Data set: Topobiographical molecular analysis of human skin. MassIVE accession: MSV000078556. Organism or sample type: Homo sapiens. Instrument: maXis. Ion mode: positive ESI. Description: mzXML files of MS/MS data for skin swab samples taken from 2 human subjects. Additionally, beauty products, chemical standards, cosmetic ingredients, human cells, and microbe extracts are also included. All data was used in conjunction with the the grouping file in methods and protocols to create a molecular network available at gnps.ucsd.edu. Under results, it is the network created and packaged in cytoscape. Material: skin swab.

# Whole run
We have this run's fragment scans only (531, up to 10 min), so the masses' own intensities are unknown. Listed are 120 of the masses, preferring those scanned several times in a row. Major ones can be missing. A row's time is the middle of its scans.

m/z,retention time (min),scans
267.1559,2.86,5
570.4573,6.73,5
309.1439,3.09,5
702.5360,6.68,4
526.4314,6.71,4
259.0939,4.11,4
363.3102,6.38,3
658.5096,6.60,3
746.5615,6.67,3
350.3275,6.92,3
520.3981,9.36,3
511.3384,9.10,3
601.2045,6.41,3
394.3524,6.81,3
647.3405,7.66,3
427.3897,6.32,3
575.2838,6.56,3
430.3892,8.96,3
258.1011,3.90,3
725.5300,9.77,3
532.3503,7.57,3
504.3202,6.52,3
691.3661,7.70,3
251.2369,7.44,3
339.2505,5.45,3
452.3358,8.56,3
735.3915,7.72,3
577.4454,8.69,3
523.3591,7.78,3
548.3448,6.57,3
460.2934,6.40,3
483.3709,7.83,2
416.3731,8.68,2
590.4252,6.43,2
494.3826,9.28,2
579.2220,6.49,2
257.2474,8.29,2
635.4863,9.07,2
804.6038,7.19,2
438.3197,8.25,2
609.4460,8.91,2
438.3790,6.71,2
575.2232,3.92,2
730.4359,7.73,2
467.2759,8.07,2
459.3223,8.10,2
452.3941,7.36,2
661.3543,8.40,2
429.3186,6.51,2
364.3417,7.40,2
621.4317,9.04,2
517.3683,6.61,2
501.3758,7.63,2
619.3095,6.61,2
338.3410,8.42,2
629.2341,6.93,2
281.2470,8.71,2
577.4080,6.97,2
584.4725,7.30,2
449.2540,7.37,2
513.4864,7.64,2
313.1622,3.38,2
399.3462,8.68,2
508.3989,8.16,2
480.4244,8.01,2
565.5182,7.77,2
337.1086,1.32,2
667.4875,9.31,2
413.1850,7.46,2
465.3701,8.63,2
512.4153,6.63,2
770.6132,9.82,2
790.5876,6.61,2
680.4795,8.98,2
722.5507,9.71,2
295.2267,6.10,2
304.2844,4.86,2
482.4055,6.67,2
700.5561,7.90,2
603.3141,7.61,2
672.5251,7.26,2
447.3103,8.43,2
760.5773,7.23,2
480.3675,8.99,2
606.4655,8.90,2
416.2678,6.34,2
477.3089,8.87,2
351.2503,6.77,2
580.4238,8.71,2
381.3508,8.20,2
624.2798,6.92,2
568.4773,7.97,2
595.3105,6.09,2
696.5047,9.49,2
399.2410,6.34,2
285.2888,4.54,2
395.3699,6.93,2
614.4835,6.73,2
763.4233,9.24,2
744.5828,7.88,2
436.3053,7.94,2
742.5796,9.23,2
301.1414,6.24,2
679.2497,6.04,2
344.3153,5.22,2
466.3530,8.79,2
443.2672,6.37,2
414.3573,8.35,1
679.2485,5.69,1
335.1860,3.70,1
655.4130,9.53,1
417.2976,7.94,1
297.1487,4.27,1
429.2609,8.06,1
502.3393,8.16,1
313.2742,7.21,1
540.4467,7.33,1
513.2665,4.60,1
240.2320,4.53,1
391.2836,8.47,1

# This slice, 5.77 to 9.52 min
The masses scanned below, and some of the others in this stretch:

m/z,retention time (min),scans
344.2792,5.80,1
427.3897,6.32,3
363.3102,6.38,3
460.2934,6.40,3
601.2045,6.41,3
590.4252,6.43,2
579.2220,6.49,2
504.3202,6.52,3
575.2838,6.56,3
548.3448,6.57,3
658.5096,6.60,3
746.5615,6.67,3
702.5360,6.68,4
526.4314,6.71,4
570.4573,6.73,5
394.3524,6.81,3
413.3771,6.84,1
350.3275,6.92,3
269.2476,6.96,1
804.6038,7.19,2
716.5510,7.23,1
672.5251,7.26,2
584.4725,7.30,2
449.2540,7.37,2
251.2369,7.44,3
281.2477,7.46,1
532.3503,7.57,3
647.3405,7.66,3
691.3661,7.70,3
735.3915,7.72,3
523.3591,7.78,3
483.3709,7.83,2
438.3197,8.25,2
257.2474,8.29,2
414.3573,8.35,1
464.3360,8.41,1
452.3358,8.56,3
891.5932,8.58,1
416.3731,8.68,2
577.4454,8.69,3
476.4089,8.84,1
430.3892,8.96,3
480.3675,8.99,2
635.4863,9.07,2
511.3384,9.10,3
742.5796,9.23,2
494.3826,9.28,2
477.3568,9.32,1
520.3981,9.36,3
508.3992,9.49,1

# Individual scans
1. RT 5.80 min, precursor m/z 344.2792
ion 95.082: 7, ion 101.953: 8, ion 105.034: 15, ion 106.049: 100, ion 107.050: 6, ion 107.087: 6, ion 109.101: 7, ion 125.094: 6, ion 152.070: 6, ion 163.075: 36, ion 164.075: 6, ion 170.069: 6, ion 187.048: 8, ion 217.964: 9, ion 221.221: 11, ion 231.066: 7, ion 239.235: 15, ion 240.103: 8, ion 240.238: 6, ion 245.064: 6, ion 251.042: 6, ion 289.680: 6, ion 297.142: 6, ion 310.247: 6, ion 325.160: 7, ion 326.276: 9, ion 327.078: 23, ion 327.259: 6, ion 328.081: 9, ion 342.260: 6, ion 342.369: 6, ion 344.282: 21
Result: Composition C19H38NO4+; not identified further. Class: Carboxylic acids and derivatives.

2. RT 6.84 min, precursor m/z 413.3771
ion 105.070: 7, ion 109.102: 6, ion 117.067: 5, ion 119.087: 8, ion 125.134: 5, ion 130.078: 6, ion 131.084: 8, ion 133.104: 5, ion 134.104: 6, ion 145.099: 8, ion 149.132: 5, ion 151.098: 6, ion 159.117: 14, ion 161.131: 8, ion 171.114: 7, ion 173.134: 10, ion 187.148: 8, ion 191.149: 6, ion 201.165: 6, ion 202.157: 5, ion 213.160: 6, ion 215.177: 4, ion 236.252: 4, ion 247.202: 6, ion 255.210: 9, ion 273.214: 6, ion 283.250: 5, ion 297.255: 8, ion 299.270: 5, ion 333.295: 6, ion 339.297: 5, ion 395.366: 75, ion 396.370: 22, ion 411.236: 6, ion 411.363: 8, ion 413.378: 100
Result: Composition C29H49O+; not identified further.

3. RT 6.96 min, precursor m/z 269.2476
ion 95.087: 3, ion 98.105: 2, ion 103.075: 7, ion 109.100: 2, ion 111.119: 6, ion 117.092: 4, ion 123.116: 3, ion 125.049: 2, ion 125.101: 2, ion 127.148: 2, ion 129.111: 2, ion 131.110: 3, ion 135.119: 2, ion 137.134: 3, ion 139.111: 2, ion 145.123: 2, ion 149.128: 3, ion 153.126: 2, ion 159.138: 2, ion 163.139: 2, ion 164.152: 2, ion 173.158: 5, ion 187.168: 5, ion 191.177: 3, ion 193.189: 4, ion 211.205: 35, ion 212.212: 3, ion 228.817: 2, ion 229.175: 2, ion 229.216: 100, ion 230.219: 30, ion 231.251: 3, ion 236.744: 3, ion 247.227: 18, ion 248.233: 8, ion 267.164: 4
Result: Composition C17H33O2+; not identified further. Class: Fatty Acyls.

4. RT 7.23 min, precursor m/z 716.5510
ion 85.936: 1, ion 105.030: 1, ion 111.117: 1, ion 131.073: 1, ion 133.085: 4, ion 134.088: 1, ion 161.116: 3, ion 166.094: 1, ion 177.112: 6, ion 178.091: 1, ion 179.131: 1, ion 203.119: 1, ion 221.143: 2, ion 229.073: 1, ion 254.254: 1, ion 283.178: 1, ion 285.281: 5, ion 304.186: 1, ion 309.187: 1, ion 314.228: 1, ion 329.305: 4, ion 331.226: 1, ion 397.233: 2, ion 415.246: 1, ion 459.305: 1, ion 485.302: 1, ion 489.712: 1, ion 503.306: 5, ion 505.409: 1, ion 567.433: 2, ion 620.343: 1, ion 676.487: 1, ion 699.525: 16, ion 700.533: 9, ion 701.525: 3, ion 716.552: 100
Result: Likely formula C36H74O12 ([M+NH4]+, ion C36H78NO12+). Class: Organooxygen compounds.
Possible structures for C36H74O12 [M+NH4]+ (probability):
CCCCCCCCCCCCCCOCCOCCOCCOCCOCCOCCOCCOCCOCCOCCOCCO 52%
not listed 48%

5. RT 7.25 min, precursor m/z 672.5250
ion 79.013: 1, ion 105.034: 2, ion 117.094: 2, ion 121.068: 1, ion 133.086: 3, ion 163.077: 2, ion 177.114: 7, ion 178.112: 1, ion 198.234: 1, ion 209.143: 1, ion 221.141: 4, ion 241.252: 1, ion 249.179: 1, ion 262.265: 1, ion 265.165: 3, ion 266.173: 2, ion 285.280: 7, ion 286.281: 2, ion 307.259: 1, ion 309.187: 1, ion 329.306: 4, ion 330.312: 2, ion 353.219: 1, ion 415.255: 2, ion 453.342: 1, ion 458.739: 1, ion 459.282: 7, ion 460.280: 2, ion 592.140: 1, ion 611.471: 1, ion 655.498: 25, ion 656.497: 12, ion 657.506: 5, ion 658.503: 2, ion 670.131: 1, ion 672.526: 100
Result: Composition C34H74NO11+; not identified further. Class: Organooxygen compounds.

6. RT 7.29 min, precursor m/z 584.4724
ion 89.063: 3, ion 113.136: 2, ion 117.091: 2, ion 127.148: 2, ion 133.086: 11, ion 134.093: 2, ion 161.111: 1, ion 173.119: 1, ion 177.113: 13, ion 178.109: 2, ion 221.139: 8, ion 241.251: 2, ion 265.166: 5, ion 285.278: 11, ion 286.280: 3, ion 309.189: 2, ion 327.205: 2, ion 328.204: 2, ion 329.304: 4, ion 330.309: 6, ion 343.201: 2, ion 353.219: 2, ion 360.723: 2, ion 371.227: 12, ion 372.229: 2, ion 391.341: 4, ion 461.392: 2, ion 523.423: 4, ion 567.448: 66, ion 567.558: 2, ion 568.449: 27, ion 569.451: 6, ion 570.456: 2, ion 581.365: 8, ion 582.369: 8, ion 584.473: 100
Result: Composition C30H66NO9+; not identified further.

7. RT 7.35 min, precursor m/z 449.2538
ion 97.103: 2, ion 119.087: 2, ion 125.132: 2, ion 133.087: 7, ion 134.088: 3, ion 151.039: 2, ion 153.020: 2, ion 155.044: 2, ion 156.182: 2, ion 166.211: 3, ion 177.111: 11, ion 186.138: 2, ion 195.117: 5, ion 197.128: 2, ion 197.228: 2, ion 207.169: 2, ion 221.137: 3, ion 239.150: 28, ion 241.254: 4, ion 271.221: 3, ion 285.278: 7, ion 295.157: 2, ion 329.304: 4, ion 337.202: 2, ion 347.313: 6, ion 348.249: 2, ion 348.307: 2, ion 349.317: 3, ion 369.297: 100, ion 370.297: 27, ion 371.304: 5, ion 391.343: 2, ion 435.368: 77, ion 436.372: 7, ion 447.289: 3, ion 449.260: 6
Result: Likely formula C20H42O7S ([M+Na]+, ion C20H42NaO7S+). Class: Organic sulfuric acids and derivatives.
Possible structures for C20H42O7S [M+Na]+ (probability):
2-[2-(2-tetradecoxyethoxy)ethoxy]ethyl hydrogen sulfate, CCCCCCCCCCCCCCOCCOCCOCCOS(=O)(=O)O 43%
not listed 57%

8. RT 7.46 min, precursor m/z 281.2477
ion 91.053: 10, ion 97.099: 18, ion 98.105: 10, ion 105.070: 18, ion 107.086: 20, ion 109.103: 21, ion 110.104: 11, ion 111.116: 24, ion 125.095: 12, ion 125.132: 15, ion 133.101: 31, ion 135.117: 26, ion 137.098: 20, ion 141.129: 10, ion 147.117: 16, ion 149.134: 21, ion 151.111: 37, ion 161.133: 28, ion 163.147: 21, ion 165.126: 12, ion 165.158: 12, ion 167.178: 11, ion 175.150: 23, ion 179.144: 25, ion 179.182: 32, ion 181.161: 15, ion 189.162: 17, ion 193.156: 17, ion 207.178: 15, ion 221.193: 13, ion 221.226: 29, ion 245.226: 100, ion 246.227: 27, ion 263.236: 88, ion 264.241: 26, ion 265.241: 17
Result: Likely formula C18H32O2 ([M+H]+, ion C18H33O2+).

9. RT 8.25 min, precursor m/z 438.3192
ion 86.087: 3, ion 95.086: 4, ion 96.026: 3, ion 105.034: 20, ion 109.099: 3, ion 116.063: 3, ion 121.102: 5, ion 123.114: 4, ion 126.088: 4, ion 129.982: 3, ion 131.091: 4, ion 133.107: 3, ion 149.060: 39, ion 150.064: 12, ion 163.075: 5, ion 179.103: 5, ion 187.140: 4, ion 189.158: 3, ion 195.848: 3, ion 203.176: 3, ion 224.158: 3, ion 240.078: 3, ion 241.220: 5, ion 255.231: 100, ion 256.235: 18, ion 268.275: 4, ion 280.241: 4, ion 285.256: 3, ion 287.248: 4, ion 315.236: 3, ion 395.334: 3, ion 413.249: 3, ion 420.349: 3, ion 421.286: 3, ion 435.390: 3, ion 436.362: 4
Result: Likely formula C25H40O5 ([M+NH4]+, ion C25H44NO5+).
Possible structures for C25H40O5 [M+NH4]+ (probability):
CCCCCCCCCCCCCC(=O)OCCOCCOC(=O)c1ccccc1 (in silico) 21%
not listed 79%

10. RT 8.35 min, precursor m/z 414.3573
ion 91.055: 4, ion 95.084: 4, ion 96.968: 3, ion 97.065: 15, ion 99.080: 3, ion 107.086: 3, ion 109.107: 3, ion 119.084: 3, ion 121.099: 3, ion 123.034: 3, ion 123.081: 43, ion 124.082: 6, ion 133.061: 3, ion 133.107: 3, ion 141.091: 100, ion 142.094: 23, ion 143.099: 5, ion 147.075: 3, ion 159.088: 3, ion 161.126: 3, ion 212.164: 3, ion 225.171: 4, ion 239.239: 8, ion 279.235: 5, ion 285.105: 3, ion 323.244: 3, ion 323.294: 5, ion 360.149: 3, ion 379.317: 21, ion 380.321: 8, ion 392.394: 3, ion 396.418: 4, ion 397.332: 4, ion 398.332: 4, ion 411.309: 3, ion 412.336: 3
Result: Likely formula C24H44O4 ([M+NH4]+, ion C24H48NO4+).

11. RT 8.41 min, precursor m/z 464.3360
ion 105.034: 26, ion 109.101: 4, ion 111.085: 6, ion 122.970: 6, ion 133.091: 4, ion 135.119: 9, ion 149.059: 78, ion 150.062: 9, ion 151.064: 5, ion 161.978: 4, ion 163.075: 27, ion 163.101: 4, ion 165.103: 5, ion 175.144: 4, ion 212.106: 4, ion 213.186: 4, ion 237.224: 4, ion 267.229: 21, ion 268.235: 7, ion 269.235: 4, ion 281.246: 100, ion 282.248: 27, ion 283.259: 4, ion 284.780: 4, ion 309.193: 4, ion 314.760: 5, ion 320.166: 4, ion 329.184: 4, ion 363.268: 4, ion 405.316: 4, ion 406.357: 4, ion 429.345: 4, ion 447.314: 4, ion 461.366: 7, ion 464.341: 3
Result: Composition C27H46NO5+; not identified further. Another ion of the same compound would help confirm this.

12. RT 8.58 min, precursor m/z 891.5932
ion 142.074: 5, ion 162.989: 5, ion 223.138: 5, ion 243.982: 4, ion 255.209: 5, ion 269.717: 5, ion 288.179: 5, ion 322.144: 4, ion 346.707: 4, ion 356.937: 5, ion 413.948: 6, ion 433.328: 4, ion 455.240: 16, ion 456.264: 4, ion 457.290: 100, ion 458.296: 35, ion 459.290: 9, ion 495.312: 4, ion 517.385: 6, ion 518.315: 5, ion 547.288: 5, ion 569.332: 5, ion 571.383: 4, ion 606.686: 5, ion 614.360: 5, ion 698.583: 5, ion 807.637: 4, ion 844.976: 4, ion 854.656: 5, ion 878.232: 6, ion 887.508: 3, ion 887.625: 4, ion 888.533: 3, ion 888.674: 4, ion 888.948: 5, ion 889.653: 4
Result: Likely formula C26H42O5 ([2M+Na]+, ion C52H84NaO10+). Another ion of the same compound would help confirm this.

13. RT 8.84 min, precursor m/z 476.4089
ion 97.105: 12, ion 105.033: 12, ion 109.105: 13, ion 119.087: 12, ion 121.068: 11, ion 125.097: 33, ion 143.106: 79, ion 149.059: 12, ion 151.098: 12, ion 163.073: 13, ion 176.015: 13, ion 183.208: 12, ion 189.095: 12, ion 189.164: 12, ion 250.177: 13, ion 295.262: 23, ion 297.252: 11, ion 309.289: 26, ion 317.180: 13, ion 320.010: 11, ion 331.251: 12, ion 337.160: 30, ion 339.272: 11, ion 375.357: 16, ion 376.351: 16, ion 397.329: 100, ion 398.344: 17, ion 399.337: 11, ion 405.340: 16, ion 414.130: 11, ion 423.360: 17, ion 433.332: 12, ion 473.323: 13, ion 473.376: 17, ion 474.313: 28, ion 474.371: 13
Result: Best ion formula, uncertain: C30H54NO3+.
Possible structures (probability):
CC(C)(O)C1CCC(C)(C2CCC3(C)C2C(O)CC2C4(C)CCC(N)C(C)(C)C4CCC23C)O1 as [M+H]+ 29%
CC(C)(O)C1CCC(C)(C2CCC3(C)C2C(N)CC2C4(C)CCC(O)C(C)(C)C4CCC23C)O1 as [M+H]+ 9%
ocotillone, CC(C)(O)C1CCC(C)(C2CCC3(C)C2CCC2C4(C)CCC(=O)C(C)(C)C4CCC23C)O1 as [M+NH4]+ 7%
not listed 55%

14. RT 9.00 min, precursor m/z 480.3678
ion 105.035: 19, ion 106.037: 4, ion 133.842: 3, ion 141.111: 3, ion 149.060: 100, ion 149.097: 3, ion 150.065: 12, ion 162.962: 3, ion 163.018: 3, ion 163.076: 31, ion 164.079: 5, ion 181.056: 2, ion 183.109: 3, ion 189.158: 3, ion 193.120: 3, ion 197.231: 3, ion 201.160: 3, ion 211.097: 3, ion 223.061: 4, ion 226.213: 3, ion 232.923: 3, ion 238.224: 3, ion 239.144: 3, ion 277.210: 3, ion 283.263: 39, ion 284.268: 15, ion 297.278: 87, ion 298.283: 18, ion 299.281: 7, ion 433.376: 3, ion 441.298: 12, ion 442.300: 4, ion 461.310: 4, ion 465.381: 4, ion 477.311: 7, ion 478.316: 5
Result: Likely formula C28H46O5 ([M+NH4]+, ion C28H50NO5+).

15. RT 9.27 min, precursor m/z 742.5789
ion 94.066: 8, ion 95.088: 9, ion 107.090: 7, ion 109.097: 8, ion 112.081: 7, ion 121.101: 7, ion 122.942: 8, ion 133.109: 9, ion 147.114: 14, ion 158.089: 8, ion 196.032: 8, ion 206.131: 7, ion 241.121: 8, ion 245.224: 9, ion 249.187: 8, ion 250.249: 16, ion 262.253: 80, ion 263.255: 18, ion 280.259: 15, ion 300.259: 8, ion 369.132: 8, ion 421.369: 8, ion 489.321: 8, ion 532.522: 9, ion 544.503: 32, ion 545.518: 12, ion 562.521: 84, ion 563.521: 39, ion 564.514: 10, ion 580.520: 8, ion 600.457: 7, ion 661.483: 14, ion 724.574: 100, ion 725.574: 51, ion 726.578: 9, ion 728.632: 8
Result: Likely formula C42H79NO9 ([M+H]+, ion C42H80NO9+).

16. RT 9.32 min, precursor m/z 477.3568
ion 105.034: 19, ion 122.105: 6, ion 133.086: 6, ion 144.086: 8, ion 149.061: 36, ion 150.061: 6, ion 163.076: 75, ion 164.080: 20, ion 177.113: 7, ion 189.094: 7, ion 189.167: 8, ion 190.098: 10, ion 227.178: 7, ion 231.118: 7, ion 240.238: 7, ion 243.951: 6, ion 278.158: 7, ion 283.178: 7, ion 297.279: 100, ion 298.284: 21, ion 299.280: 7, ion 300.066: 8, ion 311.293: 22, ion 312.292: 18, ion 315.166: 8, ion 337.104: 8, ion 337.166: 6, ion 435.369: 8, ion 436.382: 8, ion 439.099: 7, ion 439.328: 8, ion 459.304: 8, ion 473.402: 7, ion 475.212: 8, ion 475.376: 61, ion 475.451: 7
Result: Likely formula C29H48O5 ([M+H]+, ion C29H49O5+). Class: Benzene and substituted derivatives. This scan alone may not settle the call.
Possible structures for C29H48O5 [M+H]+ (probability):
CCCCCCCCCCCCCCCC(=O)OCC(C)OCC(C)OC(=O)c1ccccc1 (in silico) 10%
not listed 90%

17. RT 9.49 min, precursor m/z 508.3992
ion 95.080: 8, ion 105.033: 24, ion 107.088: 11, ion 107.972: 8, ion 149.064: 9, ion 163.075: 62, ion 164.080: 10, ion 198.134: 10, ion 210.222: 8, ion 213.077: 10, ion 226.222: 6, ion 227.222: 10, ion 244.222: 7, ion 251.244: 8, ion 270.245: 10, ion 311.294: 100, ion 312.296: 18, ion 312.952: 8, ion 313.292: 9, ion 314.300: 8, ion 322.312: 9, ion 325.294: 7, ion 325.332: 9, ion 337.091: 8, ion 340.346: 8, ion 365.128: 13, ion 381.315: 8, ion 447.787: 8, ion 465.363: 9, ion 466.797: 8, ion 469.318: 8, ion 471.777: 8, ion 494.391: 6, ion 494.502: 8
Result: Best ion formula, uncertain: C30H54NO5+.

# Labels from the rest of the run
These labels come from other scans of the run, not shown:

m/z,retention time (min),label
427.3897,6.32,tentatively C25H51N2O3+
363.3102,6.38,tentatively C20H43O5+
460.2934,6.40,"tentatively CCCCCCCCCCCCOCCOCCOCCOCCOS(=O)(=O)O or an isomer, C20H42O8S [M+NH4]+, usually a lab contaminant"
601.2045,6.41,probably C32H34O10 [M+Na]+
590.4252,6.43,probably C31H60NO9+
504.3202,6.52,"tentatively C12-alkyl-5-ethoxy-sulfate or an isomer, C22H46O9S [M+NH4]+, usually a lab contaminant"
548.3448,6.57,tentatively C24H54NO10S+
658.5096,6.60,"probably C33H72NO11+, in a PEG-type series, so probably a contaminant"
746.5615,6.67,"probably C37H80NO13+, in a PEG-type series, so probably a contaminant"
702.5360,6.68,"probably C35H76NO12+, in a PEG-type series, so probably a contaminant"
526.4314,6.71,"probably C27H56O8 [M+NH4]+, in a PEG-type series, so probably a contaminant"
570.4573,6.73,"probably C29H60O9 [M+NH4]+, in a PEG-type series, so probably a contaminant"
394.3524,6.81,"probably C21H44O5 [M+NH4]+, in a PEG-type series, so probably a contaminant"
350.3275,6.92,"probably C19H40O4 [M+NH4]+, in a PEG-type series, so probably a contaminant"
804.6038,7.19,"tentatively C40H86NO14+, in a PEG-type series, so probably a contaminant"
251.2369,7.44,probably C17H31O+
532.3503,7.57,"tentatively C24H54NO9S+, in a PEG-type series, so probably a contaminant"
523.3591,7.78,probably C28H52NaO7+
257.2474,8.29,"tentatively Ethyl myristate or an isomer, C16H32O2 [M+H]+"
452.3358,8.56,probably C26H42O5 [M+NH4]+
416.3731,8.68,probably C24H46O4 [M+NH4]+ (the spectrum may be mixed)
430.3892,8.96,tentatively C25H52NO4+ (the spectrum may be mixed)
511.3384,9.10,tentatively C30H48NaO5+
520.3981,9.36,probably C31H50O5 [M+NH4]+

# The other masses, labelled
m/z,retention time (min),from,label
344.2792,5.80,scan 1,C19H38NO4+
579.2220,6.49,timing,probably [M+H]+ of the molecule that gives 601.2045 (C32H34O10)
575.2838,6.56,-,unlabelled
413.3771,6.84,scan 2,C29H49O+
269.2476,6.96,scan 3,C17H33O2+
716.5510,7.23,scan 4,"probably C36H74O12 [M+NH4]+, in a PEG-type series, so probably a contaminant"
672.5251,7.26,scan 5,"C34H74NO11+, in a PEG-type series, so probably a contaminant"
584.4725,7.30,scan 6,"C30H66NO9+, in a PEG-type series, so probably a contaminant"
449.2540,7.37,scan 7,probably C20H42O7S [M+Na]+
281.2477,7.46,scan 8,probably C18H32O2 [M+H]+
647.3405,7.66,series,"probably an ethoxylated polymer, one of a series with steps of C2H4O"
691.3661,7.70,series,"probably an ethoxylated polymer, one of a series with steps of C2H4O"
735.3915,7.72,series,"probably an ethoxylated polymer, one of a series with steps of C2H4O"
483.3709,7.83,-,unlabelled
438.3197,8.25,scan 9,probably C25H40O5 [M+NH4]+
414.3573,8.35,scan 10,probably C24H44O4 [M+NH4]+
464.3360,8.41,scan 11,probably C27H46NO5+
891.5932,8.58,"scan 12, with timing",probably [2M+Na]+ of the molecule that gives 452.3358 (C26H42O5)
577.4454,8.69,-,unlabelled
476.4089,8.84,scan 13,tentatively C30H54NO3+
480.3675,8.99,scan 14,probably C28H46O5 [M+NH4]+
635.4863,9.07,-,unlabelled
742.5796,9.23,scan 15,probably C42H79NO9 [M+H]+
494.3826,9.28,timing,probably [M+NH4]+ of the molecule that gives 477.3568 (C29H48O5)
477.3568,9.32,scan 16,probably C29H48O5 [M+H]+
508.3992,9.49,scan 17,tentatively C30H54NO5+

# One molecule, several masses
- At 6.41 min, 2 masses probably come from one molecule, C32H34O10: 601.2045 [M+Na]+ and 579.2220 [M+H]+.
- At 8.56 min, 2 masses probably come from one molecule, C26H42O5: 452.3358 [M+NH4]+ and 891.5932 [2M+Na]+.
- At 9.32 min, 2 masses probably come from one molecule, C29H48O5: 477.3568 [M+H]+ and 494.3826 [M+NH4]+.